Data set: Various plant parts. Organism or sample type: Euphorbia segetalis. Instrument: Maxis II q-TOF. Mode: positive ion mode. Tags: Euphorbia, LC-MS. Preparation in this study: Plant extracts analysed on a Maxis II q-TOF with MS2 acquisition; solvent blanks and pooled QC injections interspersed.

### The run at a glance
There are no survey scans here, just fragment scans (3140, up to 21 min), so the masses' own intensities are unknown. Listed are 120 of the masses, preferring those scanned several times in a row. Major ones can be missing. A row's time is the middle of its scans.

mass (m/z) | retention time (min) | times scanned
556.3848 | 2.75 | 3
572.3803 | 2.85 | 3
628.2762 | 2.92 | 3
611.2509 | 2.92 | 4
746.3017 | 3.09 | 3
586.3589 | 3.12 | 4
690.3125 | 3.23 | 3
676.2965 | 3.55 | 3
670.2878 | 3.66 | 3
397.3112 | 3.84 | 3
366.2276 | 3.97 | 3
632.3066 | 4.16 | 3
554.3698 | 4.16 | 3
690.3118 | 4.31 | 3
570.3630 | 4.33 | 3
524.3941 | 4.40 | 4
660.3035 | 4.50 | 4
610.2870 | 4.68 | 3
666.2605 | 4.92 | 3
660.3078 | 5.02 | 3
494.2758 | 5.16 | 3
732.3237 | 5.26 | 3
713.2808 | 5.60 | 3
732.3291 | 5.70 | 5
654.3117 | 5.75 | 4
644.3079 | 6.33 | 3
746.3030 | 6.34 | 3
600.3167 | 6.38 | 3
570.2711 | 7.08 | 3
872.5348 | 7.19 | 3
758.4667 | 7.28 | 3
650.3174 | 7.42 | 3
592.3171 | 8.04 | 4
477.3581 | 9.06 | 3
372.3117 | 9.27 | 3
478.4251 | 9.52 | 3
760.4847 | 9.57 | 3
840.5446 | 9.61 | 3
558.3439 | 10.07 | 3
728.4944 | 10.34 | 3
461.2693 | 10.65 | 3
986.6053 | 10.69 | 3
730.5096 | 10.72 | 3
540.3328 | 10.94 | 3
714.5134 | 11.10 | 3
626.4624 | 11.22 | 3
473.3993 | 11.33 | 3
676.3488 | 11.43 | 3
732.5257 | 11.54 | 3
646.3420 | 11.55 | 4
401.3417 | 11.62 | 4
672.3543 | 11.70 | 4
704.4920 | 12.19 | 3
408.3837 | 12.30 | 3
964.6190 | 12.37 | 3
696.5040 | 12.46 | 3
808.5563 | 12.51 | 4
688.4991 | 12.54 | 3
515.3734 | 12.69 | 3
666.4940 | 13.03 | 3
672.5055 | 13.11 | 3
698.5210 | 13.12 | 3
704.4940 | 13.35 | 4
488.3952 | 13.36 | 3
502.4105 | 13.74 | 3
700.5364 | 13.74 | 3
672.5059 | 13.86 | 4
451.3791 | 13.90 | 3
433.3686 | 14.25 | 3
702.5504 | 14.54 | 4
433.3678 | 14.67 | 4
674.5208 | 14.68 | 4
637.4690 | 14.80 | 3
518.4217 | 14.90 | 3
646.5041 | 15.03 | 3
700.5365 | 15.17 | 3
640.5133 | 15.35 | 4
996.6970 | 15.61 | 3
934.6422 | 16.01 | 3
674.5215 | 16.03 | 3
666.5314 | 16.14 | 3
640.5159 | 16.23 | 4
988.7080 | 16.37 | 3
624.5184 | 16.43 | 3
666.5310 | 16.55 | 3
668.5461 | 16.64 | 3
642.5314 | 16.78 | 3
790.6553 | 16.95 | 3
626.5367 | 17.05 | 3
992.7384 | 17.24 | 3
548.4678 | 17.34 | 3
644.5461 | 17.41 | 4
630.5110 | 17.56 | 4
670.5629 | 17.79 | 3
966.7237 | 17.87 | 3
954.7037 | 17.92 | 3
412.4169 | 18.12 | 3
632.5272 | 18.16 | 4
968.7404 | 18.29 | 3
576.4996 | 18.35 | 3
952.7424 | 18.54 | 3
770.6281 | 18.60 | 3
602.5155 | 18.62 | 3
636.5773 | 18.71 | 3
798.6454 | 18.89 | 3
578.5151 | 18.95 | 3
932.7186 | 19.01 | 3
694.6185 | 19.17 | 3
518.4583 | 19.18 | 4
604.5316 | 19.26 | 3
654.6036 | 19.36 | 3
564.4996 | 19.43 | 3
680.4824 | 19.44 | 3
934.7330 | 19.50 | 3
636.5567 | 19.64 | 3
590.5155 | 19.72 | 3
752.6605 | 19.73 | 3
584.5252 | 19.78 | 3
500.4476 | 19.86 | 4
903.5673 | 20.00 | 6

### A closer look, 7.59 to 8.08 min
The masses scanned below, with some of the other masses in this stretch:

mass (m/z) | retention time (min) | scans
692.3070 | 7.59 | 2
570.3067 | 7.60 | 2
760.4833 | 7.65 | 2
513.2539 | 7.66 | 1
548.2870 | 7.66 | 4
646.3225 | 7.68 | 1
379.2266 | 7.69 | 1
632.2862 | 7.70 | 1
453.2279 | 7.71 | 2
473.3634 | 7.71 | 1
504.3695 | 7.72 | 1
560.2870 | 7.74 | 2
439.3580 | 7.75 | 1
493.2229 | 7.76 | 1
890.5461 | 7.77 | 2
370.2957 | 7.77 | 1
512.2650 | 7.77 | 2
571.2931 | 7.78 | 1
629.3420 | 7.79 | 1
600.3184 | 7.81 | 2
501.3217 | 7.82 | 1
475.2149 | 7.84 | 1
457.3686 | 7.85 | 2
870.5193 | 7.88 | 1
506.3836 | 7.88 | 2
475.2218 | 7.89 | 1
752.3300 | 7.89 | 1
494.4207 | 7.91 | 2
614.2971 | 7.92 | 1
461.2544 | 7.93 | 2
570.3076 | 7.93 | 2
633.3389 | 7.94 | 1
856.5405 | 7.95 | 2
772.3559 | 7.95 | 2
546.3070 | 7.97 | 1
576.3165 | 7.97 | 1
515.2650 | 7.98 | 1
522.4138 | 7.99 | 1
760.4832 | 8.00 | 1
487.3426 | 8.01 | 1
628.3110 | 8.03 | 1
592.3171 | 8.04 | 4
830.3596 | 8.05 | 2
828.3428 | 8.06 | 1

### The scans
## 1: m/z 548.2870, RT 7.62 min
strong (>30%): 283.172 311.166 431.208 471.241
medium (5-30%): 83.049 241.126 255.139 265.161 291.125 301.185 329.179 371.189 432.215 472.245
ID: By mass alone: 83.049 C5H7O+.

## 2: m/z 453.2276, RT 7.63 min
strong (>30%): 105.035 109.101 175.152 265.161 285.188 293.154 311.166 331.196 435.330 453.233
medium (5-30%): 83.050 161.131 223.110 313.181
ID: By mass alone: 109.101 C8H13+.

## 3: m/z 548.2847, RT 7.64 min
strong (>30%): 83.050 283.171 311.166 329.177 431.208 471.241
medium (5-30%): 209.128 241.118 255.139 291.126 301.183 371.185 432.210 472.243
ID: By mass alone: 83.050 C5H7O+.

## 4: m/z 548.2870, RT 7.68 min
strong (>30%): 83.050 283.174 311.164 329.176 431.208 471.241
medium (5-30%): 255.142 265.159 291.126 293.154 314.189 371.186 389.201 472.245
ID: Composition C29H42NO9+; not identified further. Estimated probability 0.98.
Peaks:
  265.159 = C19H21O+
  283.174 = C12H27O7+
  291.126 = C19H17NO2+•
  293.154 = C20H21O2+
  311.164 = C20H23O3+
  371.186 = C22H27O5+
  431.208 = C27H29NO4+•

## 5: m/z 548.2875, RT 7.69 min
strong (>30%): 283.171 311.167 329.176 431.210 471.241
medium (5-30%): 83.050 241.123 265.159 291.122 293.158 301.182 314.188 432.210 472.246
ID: Unassigned.

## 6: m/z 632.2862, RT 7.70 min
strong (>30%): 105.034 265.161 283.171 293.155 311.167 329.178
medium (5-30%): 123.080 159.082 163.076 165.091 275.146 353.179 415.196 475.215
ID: Composition C36H42NO9+; not identified further. Estimated probability 1.00. Likely class: Prenol lipids.
Peaks:
  105.034 = C7H5O+
  123.080 = C8H11O+
  163.076 = C10H11O2+
  165.091 = C10H13O2+
  311.167 = C23H21N+•
  329.178 = C23H23NO+•
  353.179 = C15H29O9+
  415.196 = C20H31O9+

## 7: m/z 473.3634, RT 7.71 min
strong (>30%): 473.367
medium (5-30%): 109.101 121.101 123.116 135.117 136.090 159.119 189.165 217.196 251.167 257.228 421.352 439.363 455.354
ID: By mass alone: 109.101 C8H13+.

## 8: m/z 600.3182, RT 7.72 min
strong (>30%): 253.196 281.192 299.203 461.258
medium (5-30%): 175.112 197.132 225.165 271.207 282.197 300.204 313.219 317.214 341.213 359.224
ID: Composition C33H46NO9+; not identified further. This scan alone may not settle the call.

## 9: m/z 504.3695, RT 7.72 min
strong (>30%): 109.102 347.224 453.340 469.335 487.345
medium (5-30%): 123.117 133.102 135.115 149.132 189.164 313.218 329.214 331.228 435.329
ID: Composition C30H50NO5+; not identified further. This scan alone may not settle the call.

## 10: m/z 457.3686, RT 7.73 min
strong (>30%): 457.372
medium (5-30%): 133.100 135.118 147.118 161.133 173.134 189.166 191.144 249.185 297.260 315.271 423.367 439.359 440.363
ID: Not annotated.

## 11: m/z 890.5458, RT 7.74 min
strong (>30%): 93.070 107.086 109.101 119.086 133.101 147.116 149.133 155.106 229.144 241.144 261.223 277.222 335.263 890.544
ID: By mass alone: 155.106 C9H15O2+, 147.116 C11H15+, 109.101 C8H13+, 93.070 C7H9+.

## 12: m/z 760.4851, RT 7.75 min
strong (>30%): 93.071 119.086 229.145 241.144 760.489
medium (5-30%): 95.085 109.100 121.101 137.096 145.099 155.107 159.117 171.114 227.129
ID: By mass alone: 159.117 C12H15+, 137.096 C9H13O+, 109.100 C8H13+, 95.085 C7H11+.

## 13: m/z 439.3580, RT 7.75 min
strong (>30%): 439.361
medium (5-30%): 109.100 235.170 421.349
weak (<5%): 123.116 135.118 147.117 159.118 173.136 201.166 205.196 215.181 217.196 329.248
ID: By mass alone: 123.116 C9H15+.

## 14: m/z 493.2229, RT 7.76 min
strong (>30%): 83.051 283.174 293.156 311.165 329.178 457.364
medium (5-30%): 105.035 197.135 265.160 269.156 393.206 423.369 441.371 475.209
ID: Ion formula probably C29H33O7+.

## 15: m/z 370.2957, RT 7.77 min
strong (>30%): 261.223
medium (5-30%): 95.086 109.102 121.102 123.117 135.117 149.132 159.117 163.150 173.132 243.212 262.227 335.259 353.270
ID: Composition C21H40NO4+; not identified further. This scan alone may not settle the call.

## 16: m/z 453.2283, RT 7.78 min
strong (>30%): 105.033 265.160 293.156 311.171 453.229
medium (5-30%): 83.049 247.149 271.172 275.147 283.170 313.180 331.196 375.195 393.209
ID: By mass alone: 83.049 C5H7O+.

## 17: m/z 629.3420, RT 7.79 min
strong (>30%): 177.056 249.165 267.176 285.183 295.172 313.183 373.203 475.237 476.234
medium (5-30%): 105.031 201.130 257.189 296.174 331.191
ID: Not annotated.

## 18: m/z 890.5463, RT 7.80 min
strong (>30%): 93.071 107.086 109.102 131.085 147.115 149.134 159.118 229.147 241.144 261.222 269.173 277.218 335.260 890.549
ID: By mass alone: 131.085 C10H11+, 107.086 C8H11+.

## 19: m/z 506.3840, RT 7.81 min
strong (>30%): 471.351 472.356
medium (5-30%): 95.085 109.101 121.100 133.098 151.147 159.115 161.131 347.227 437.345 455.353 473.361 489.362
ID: Ion C30H52NO5+, likely [M+NH4]+ of C30H48O5; structure open.

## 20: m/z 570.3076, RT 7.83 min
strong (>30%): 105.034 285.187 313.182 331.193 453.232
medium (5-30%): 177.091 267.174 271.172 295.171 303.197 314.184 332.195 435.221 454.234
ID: Composition C32H44NO8+; not identified further. Estimated probability 0.99.
Peaks:
  105.034 = C7H5O+
  177.091 = C11H13O2+
  267.174 = C19H23O+
  303.197 = C22H25N+•
  313.182 = C23H23N+•
  331.193 = C23H25NO+•

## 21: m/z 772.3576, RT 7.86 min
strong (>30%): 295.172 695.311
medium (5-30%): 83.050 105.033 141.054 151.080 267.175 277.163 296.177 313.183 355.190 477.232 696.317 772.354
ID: Ion formula probably C40H54NO14+. Estimated probability 0.88.
Peaks:
  105.033 = C7H5O+
  141.054 = C7H9O3+
  277.163 = C13H25O6+
  313.183 = C13H29O8+
  355.190 = C22H27O4+
  477.232 = C22H37O11+
  695.311 = C34H49NO14+•
  772.354 = precursor

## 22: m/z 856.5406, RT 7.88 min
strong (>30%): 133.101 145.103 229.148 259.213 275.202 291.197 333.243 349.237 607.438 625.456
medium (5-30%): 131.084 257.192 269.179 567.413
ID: No confident match or formula.

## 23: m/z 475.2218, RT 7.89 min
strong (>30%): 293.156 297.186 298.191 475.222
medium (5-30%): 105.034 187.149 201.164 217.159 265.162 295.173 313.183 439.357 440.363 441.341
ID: No annotation.

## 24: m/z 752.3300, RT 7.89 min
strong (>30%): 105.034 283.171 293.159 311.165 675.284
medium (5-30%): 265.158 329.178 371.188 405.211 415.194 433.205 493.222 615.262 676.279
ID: Composition C40H50NO13+; not identified further. Estimated probability 0.99.
Peaks:
  105.034 = C7H5O+
  265.158 = C19H21O+
  293.159 = C13H25O7+
  311.165 = C20H23O3+
  329.178 = C13H29O9+
  371.188 = C25H25NO2+•
  405.211 = C19H33O9+
  415.194 = C20H31O9+
  433.205 = C20H33O10+
  493.222 = C29H33O7+
  615.262 = C39H37NO6+•
  675.284 = C34H45NO13+•

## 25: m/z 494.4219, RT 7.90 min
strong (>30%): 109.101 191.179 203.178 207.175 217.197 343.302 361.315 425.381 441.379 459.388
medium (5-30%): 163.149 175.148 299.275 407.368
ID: By mass alone: 109.101 C8H13+.

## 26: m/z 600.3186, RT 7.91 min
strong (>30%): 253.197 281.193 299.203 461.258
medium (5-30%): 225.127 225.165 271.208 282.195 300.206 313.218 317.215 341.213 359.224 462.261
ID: Ranked ion formulas (unconfirmed): C28H51NNaO9S+ 0.21.

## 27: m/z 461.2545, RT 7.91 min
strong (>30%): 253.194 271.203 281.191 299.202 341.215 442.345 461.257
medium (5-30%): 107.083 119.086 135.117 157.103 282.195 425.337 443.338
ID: Ion formula probably C26H37O7+.

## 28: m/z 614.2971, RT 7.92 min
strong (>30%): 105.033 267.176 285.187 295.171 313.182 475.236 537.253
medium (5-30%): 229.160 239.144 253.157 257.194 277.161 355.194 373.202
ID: Composition C33H44NO10+; not identified further. Estimated probability 0.92.
Peaks:
  105.033 = C7H5O+
  313.182 = C23H23N+•
  355.194 = C25H25NO+•
  373.202 = C22H29O5+
  475.236 = C29H33NO5+•
  537.253 = C27H39NO10+•

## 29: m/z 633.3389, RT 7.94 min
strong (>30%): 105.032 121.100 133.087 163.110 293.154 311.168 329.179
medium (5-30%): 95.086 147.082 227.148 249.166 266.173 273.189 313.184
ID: Composition C33H49N2O10+; not identified further. This ion alone may not settle the call. Estimated probability 0.96.
Peaks:
  95.086 = C7H11+
  293.154 = C20H21O2+
  311.168 = C13H27O8+
  313.184 = C13H29O8+
  329.179 = C13H29O9+

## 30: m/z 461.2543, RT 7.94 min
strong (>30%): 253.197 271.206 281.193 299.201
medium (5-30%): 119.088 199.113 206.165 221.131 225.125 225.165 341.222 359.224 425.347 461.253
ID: Composition C26H37O7+; not identified further.

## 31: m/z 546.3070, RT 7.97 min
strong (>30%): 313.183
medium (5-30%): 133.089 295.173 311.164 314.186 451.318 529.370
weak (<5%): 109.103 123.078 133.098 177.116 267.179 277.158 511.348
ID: Ion formula probably C30H44NO8+.

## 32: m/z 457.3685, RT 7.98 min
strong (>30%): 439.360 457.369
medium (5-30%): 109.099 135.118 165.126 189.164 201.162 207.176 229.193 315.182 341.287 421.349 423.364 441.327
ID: Composition C30H49O3+; not identified further.

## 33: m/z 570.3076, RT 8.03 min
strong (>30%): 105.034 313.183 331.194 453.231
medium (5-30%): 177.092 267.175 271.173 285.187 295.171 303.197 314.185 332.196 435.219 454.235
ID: Composition C32H44NO8+; not identified further. Estimated probability 0.99.
Peaks:
  105.034 = C7H5O+
  313.183 = C23H23N+•
  331.194 = C23H25NO+•
  435.219 = C30H29NO2+•
  453.231 = C30H31NO3+•

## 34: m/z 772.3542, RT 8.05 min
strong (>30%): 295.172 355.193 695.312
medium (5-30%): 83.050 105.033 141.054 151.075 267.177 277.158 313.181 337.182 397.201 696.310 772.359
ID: Ion formula probably C40H54NO14+. Estimated probability 0.88.
Peaks:
  83.050 = C5H7O+
  105.033 = C7H5O+
  141.054 = C7H9O3+
  151.075 = C9H11O2+
  277.158 = C20H21O+
  313.181 = C23H23N+•
  355.193 = C25H25NO+•
  397.201 = C24H29O5+
  695.312 = C34H49NO14+•
  696.310 = C38H48O12+•
  772.359 = precursor

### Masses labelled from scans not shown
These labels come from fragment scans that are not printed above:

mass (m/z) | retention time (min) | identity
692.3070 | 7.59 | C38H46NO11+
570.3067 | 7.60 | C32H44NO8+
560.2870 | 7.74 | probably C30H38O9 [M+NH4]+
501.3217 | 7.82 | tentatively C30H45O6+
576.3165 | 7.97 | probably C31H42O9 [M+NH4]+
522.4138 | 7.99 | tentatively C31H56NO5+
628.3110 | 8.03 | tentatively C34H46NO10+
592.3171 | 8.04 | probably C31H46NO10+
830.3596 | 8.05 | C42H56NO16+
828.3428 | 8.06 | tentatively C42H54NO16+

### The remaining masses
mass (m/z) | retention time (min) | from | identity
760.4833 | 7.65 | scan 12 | no label
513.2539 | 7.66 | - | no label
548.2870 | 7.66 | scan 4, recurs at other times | C29H42NO9+ (perhaps background, or a peak's tail)
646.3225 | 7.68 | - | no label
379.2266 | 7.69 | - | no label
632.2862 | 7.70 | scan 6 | C36H42NO9+
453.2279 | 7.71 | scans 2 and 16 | no label
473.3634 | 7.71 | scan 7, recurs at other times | no label (perhaps background, or a peak's tail)
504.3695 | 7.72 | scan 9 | probably C30H50NO5+
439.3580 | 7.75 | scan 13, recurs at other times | no label (perhaps background, or a peak's tail)
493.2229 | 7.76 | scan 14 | tentatively C29H33O7+
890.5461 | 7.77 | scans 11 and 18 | no label
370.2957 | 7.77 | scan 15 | probably C21H40NO4+
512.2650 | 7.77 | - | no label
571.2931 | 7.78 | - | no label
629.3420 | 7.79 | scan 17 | no label
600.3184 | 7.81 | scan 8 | probably C33H46NO9+
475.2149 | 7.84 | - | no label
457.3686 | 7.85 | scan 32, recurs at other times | probably C30H49O3+ (perhaps background, or a peak's tail)
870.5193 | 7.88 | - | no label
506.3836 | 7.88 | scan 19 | probably C30H48O5 [M+NH4]+
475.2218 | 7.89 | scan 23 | no label
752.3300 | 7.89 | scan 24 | C40H50NO13+
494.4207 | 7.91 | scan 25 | no label
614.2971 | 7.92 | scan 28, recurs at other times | C33H44NO10+ (perhaps background, or a peak's tail)
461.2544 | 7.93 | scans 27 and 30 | tentatively C26H37O7+
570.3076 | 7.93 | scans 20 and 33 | C32H44NO8+
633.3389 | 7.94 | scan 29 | probably C33H49N2O10+
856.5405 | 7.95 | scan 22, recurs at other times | no label (perhaps background, or a peak's tail)
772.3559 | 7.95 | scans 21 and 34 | tentatively C40H54NO14+
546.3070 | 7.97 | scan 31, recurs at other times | tentatively C30H44NO8+ (perhaps background, or a peak's tail)
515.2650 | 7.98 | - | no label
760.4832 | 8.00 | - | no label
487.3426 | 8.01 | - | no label